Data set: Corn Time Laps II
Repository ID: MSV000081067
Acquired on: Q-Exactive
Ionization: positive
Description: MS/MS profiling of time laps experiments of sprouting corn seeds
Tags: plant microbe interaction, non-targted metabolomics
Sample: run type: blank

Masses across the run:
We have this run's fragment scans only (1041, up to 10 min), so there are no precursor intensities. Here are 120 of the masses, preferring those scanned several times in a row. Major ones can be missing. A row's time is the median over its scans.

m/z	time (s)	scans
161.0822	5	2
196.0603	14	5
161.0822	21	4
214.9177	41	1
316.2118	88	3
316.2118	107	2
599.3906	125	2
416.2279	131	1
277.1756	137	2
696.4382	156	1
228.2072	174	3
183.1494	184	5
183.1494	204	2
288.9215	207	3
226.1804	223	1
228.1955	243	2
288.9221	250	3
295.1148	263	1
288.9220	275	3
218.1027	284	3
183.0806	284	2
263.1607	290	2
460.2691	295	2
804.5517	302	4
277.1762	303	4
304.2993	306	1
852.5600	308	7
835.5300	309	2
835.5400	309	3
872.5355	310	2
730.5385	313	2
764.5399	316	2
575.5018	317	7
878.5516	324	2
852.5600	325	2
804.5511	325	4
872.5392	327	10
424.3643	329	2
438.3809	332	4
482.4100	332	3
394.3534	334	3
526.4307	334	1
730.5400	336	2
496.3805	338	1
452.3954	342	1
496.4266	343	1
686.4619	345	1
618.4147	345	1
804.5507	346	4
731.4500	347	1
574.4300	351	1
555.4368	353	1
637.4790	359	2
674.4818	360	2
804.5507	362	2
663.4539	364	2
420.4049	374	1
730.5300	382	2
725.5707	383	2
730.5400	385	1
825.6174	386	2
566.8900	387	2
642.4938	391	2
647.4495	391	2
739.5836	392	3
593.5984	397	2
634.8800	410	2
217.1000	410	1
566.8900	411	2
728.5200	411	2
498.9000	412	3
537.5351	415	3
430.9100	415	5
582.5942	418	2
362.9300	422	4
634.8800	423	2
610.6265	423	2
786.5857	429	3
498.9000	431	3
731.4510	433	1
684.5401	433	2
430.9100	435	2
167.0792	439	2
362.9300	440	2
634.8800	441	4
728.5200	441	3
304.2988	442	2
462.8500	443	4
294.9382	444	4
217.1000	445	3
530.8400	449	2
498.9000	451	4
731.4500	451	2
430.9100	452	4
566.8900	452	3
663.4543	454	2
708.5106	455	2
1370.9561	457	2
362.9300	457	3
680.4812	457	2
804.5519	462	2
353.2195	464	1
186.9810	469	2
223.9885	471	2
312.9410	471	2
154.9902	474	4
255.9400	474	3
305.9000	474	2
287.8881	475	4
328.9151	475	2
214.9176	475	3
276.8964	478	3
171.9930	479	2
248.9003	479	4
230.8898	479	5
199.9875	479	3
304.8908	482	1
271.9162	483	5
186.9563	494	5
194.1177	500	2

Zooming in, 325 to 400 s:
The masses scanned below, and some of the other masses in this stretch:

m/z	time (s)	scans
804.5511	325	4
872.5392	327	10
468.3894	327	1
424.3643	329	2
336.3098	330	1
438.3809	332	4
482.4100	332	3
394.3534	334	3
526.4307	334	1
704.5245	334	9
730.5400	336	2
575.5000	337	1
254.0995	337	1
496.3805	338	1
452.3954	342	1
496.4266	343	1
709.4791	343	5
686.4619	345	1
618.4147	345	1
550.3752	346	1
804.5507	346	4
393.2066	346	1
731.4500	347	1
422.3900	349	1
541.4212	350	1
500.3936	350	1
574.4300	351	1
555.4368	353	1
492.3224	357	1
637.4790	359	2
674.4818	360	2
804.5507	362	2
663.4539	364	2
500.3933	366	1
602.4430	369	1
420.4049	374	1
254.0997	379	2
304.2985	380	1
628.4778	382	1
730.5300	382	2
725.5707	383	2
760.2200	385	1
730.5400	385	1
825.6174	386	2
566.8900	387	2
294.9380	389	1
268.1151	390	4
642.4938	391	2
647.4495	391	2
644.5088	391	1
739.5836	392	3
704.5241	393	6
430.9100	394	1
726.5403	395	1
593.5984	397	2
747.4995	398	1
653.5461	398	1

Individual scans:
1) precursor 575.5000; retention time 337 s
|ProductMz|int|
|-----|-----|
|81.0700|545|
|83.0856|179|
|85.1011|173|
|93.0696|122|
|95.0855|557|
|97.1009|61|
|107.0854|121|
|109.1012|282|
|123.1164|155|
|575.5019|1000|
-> Best ion formula, uncertain: C37H67O4+. This scan alone may not settle the call.
Annotated peaks: m/z 81.0700 C6H9+; m/z 83.0856 C6H11+; m/z 85.1011 C6H13+; m/z 93.0696 C7H9+; m/z 95.0855 C7H11+; m/z 97.1009 C7H13+; m/z 107.0854 C8H11+; m/z 109.1012 C8H13+; m/z 123.1164 C9H15+; m/z 575.5019 precursor

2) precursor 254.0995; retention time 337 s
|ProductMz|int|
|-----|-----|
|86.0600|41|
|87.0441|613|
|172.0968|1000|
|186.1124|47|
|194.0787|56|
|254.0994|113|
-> [M+Na]+ of C10H17NO5; best candidate, uncertain: 2-[acetyl(2-acetyloxyethyl)amino]ethyl acetate, CC(=O)OCCN(CCOC(C)=O)C(C)=O.
Annotated peaks: m/z 86.0600 C4H8NO+; m/z 87.0441 C4H7O2+; m/z 172.0968 C8H14NO3+ (loss of C2H3NaO2); m/z 186.1124 C9H16NO3+ (loss of CHNaO2); m/z 194.0787 C8H13NNaO3+ (loss of C2H4O2); m/z 254.0994 precursor
Candidates for C10H17NO5 [M+Na]+, with the chance of each: 2-[acetyl(2-acetyloxyethyl)amino]ethyl acetate, CC(=O)OCCN(CCOC(C)=O)C(C)=O 0.65; none of these 0.35

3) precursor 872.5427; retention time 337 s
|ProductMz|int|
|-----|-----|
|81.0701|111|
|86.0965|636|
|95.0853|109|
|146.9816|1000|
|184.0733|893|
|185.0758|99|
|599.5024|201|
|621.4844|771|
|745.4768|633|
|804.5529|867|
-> Best ion formula, uncertain: C47H80NNaO10P+. Another ion of the same compound would help confirm this.
Annotated peaks: m/z 81.0701 C6H9+; m/z 86.0965 C5H12N+; m/z 95.0853 C7H11+; m/z 146.9816 C2H5NaO4P+

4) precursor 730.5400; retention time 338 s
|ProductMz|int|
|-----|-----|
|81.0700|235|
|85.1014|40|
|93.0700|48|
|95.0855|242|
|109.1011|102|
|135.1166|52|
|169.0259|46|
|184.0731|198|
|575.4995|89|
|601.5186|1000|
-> Likely formula C40H76NO8P ([M+H]+, ion C40H77NO8P+).
Annotated peaks: m/z 81.0700 C6H9+; m/z 93.0700 C7H9+; m/z 95.0855 C7H11+; m/z 109.1011 C8H13+; m/z 135.1166 C10H15+; m/z 169.0259 C4H10O5P+; m/z 184.0731 C5H15NO4P+; m/z 601.5186 C39H69O4+
Candidates for C40H73O8P [M+NH4]+, with the chance of each: CCC=CCC=CCC=CCCCCCCCC(=O)OC(COC(=O)CCCCCCCCCCCCCCCCC)COP(=O)(O)OC 0.19; none of these 0.81

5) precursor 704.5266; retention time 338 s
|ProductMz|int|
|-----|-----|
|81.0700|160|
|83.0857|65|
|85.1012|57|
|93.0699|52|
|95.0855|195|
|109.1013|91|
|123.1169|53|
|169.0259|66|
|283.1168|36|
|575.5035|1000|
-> [M+NH4]+ of C38H71O8P; a weak lead is CCCCCC=CCC=CCCCCCCCC(=O)OC(COC(=O)CCCCCCCCCCCCCCC)COP(=O)(O)OC or something close to it.
Annotated peaks: m/z 81.0700 C6H9+; m/z 83.0857 C6H11+; m/z 85.1012 C6H13+; m/z 93.0699 C7H9+; m/z 95.0855 C7H11+; m/z 109.1013 C8H13+; m/z 123.1169 C9H15+; m/z 169.0259 C4H10O5P+; m/z 575.5035 C37H67O4+

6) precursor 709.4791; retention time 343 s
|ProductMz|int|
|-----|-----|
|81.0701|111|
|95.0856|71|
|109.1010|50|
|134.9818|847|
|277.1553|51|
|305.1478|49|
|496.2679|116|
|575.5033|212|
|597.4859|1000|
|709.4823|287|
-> Likely formula C38H71O8P ([M+Na]+, ion C38H71NaO8P+).
Annotated peaks: m/z 81.0701 C6H9+; m/z 95.0856 C7H11+; m/z 109.1010 C8H13+; m/z 134.9818 CH5NaO4P+; m/z 305.1478 C12H27NaO5P+; m/z 709.4823 precursor

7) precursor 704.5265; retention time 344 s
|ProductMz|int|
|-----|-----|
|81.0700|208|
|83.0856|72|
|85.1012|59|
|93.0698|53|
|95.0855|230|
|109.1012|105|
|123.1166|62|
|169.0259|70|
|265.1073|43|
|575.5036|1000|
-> [M+NH4]+ of C38H71O8P; a weak lead is CCCCCC=CCC=CCCCCCCCC(=O)OC(COC(=O)CCCCCCCCCCCCCCC)COP(=O)(O)OC or something close to it.
Annotated peaks: m/z 81.0700 C6H9+; m/z 83.0856 C6H11+; m/z 85.1012 C6H13+; m/z 93.0698 C7H9+; m/z 95.0855 C7H11+; m/z 109.1012 C8H13+; m/z 123.1166 C9H15+; m/z 169.0259 C4H10O5P+; m/z 265.1073 C14H17O5+; m/z 575.5036 C37H67O4+

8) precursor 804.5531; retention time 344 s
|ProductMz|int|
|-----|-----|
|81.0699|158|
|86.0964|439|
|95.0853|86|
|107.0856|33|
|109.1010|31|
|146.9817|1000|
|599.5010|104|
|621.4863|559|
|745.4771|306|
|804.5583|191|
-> Tentatively the lipid PC 36:4 (C44H80NO8P, [M+Na]+).
Annotated peaks: m/z 81.0699 C6H9+; m/z 86.0964 C5H12N+; m/z 95.0853 C7H11+; m/z 146.9817 C2H5NaO4P+; m/z 745.4771 C41H71NaO8P+ (loss of C3H9N); m/z 804.5583 precursor

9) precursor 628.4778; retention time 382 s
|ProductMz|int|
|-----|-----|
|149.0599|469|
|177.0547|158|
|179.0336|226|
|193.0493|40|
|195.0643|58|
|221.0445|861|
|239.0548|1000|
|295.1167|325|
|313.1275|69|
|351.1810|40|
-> Likely formula C35H62O8 ([M+NH4]+, ion C35H66NO8+).
Annotated peaks: m/z 149.0599 C9H9O2+; m/z 177.0547 C10H9O3+; m/z 179.0336 C9H7O4+; m/z 195.0643 C10H11O4+; m/z 221.0445 C11H9O5+; m/z 239.0548 C11H11O6+; m/z 295.1167 C15H19O6+; m/z 313.1275 C15H21O7+

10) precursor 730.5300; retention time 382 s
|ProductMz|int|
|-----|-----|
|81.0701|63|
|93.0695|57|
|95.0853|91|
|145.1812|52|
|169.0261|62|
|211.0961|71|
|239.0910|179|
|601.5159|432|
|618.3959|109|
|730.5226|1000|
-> Small ions: 95.0853 C7H11+, 93.0695 C7H9+, 81.0701 C6H9+.

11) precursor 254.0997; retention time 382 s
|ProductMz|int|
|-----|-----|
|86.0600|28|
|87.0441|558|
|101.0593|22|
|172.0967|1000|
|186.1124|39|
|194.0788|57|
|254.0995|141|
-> [M+Na]+ of C10H17NO5; best candidate, uncertain: 2-[acetyl(2-acetyloxyethyl)amino]ethyl acetate, CC(=O)OCCN(CCOC(C)=O)C(C)=O.
Annotated peaks: m/z 87.0441 C4H7O2+; m/z 172.0967 C8H14NO3+ (loss of C2H3NaO2); m/z 194.0788 C8H13NNaO3+ (loss of C2H4O2); m/z 254.0995 precursor
Candidates for C10H17NO5 [M+Na]+, with the chance of each: 2-[acetyl(2-acetyloxyethyl)amino]ethyl acetate, CC(=O)OCCN(CCOC(C)=O)C(C)=O 0.65; none of these 0.35

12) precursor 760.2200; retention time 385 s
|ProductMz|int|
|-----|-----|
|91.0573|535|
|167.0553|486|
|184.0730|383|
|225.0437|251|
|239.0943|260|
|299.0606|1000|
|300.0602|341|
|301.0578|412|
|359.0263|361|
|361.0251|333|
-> Likely siloxane background ion.

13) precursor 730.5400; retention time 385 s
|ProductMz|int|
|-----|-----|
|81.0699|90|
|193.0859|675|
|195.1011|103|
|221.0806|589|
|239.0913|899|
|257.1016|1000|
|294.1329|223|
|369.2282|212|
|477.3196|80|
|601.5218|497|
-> Best ion formula, uncertain: C40H77NO8P+. This scan alone may not settle the call.
Annotated peaks: m/z 81.0699 C6H9+; m/z 193.0859 C11H13O3+; m/z 195.1011 C11H15O3+; m/z 221.0806 C12H13O4+; m/z 239.0913 C12H15O5+; m/z 294.1329 C15H20NO5+; m/z 601.5218 C39H69O4+

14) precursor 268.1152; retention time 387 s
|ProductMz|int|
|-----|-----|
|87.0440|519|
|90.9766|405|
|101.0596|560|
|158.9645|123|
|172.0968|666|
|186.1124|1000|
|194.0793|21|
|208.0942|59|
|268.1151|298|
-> Likely formula C11H19NO5 ([M+Na]+, ion C11H19NNaO5+). Another ion of the same compound would help confirm this.
Annotated peaks: m/z 87.0440 C4H7O2+; m/z 101.0596 C5H9O2+; m/z 172.0968 C8H14NO3+ (loss of C3H5NaO2); m/z 186.1124 C9H16NO3+ (loss of C2H3NaO2); m/z 208.0942 C9H15NNaO3+ (loss of C2H4O2); m/z 268.1151 precursor

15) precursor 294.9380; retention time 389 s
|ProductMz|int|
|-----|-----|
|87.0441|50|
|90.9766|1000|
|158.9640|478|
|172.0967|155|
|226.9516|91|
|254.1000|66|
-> Likely salt cluster ion.

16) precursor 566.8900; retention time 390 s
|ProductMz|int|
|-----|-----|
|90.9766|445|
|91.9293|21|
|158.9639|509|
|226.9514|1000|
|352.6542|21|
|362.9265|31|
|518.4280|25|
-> Likely salt cluster ion.

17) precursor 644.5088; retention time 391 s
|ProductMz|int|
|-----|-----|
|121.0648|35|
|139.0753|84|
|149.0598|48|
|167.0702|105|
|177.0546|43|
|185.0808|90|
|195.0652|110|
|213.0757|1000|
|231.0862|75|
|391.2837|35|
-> Likely formula C36H66O8 ([M+NH4]+, ion C36H70NO8+).
Annotated peaks: m/z 139.0753 C8H11O2+; m/z 149.0598 C9H9O2+; m/z 167.0702 C9H11O3+; m/z 177.0546 C10H9O3+; m/z 185.0808 C9H13O4+; m/z 195.0652 C10H11O4+; m/z 213.0757 C10H13O5+; m/z 231.0862 C10H15O6+

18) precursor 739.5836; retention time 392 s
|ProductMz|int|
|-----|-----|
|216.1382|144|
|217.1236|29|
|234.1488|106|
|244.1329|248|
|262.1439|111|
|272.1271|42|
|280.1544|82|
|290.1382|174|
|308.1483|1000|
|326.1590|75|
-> Formula candidates: C42H79N2O8+ 0.37.

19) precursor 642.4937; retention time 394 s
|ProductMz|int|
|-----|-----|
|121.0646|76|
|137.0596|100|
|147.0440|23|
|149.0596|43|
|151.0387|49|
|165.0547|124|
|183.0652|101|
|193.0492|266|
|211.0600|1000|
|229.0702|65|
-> [M+NH4]+ of C36H64O8; a weak lead is 4,6-bis(tridecoxycarbonyl)cyclohexane-1,3-dicarboxylic acid, CCCCCCCCCCCCCOC(=O)C1CC(C(=O)OCCCCCCCCCCCCC)C(C(=O)O)CC1C(=O)O or something close to it. Class: Carboxylic acids and derivatives.
Annotated peaks: m/z 121.0646 C8H9O+; m/z 137.0596 C8H9O2+; m/z 149.0596 C9H9O2+; m/z 151.0387 C8H7O3+; m/z 165.0547 C9H9O3+; m/z 183.0652 C9H11O4+; m/z 193.0492 C10H9O4+; m/z 211.0600 C10H11O5+; m/z 229.0702 C10H13O6+

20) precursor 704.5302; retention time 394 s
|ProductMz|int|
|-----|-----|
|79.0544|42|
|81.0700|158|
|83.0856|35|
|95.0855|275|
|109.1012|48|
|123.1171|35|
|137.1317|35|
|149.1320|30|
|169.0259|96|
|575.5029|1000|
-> Small ions: 95.0855 C7H11+, 81.0700 C6H9+.

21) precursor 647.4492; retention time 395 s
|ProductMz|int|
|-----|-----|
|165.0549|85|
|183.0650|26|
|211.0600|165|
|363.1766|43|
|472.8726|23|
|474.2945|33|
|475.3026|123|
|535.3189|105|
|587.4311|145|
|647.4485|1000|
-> Elutes with scan 19, and together they fit one molecule, C36H64O8, as [M+NH4]+ there and [M+Na]+ here. The ion is then C36H64NaO8+.
Annotated peaks: m/z 165.0549 C9H9O3+; m/z 183.0650 C9H11O4+; m/z 211.0600 C10H11O5+; m/z 363.1766 C18H28NaO6+; m/z 474.2945 C26H43NaO6+•; m/z 475.3026 C26H44NaO6+; m/z 647.4485 precursor

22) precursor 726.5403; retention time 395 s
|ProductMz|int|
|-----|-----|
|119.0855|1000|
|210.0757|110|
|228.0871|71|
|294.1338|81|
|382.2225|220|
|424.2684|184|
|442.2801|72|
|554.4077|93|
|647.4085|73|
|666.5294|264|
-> Formula candidates: C39H78NNaO7P+ 0.14. Small ions: 119.0855 C9H11+.

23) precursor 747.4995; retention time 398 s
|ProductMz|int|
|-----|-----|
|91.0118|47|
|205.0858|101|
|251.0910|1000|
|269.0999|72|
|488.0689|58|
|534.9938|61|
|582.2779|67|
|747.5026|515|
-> Formula candidates: C41H72NaO10+ 0.14.

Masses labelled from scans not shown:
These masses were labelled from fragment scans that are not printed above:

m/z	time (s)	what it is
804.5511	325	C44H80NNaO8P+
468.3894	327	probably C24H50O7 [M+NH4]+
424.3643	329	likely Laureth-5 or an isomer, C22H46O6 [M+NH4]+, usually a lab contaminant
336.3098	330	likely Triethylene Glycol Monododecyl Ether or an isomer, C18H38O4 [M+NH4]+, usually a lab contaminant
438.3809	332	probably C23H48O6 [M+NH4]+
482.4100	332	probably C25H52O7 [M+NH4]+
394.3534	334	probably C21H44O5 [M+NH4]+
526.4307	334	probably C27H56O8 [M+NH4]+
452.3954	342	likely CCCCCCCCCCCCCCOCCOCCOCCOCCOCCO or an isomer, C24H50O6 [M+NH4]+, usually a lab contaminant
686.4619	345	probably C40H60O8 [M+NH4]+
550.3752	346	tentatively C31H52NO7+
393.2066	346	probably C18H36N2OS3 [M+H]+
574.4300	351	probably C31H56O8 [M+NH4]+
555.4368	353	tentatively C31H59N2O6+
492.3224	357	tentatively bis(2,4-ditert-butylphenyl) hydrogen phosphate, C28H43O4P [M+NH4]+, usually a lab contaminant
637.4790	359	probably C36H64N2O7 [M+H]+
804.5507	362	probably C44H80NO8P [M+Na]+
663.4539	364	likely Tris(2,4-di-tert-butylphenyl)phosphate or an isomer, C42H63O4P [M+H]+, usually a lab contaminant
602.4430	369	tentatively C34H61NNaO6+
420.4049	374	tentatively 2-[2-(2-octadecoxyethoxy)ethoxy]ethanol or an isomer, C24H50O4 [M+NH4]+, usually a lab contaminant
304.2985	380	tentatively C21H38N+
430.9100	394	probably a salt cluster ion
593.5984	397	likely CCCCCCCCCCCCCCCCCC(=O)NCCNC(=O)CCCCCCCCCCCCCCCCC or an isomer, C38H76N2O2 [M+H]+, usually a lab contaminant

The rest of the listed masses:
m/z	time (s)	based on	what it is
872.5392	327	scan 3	tentatively C47H80NNaO10P+
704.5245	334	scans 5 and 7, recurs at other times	tentatively CCCCCC=CCC=CCCCCCCCC(=O)OC(COC(=O)CCCCCCCCCCCCCCC)COP(=O)(O)OC or an isomer, C38H71O8P [M+NH4]+ (perhaps background, or a peak's tail)
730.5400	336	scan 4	probably C40H76NO8P [M+H]+
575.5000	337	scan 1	tentatively C37H67O4+
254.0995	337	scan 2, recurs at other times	tentatively 2-[acetyl(2-acetyloxyethyl)amino]ethyl acetate, C10H17NO5 [M+Na]+, usually a lab contaminant (perhaps background, or a peak's tail)
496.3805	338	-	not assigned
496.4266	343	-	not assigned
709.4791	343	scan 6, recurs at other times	probably C38H71O8P [M+Na]+ (perhaps background, or a peak's tail)
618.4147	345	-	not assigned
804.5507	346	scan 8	tentatively PC 36:4, C44H80NO8P [M+Na]+
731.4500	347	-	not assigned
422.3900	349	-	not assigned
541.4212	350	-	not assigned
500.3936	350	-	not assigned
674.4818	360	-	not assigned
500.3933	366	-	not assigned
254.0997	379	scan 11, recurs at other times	tentatively 2-[acetyl(2-acetyloxyethyl)amino]ethyl acetate, C10H17NO5 [M+Na]+, usually a lab contaminant (perhaps background, or a peak's tail)
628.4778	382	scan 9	probably C35H62O8 [M+NH4]+
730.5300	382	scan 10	not assigned
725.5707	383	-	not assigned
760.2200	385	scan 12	probably a siloxane background ion
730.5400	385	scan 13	tentatively C40H77NO8P+
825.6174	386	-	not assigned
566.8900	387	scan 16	probably a salt cluster ion
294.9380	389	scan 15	probably a salt cluster ion
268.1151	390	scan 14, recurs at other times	probably C11H19NO5 [M+Na]+ (perhaps background, or a peak's tail)
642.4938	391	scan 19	tentatively 4,6-bis(tridecoxycarbonyl)cyclohexane-1,3-dicarboxylic acid or an isomer, C36H64O8 [M+NH4]+, usually a lab contaminant
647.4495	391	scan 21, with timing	probably [M+Na]+ of the molecule that gives 642.4938 (C36H64O8), usually a lab contaminant
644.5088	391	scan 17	probably C36H66O8 [M+NH4]+
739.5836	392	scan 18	not assigned
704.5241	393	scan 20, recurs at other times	not assigned (perhaps background, or a peak's tail)
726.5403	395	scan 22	not assigned
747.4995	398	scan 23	not assigned
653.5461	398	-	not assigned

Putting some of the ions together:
- At 391 s, 2 masses probably come from one molecule, tentatively 4,6-bis(tridecoxycarbonyl)cyclohexane-1,3-dicarboxylic acid or an isomer (C36H64O8), usually a lab contaminant: 642.4938 [M+NH4]+ and 647.4495 [M+Na]+.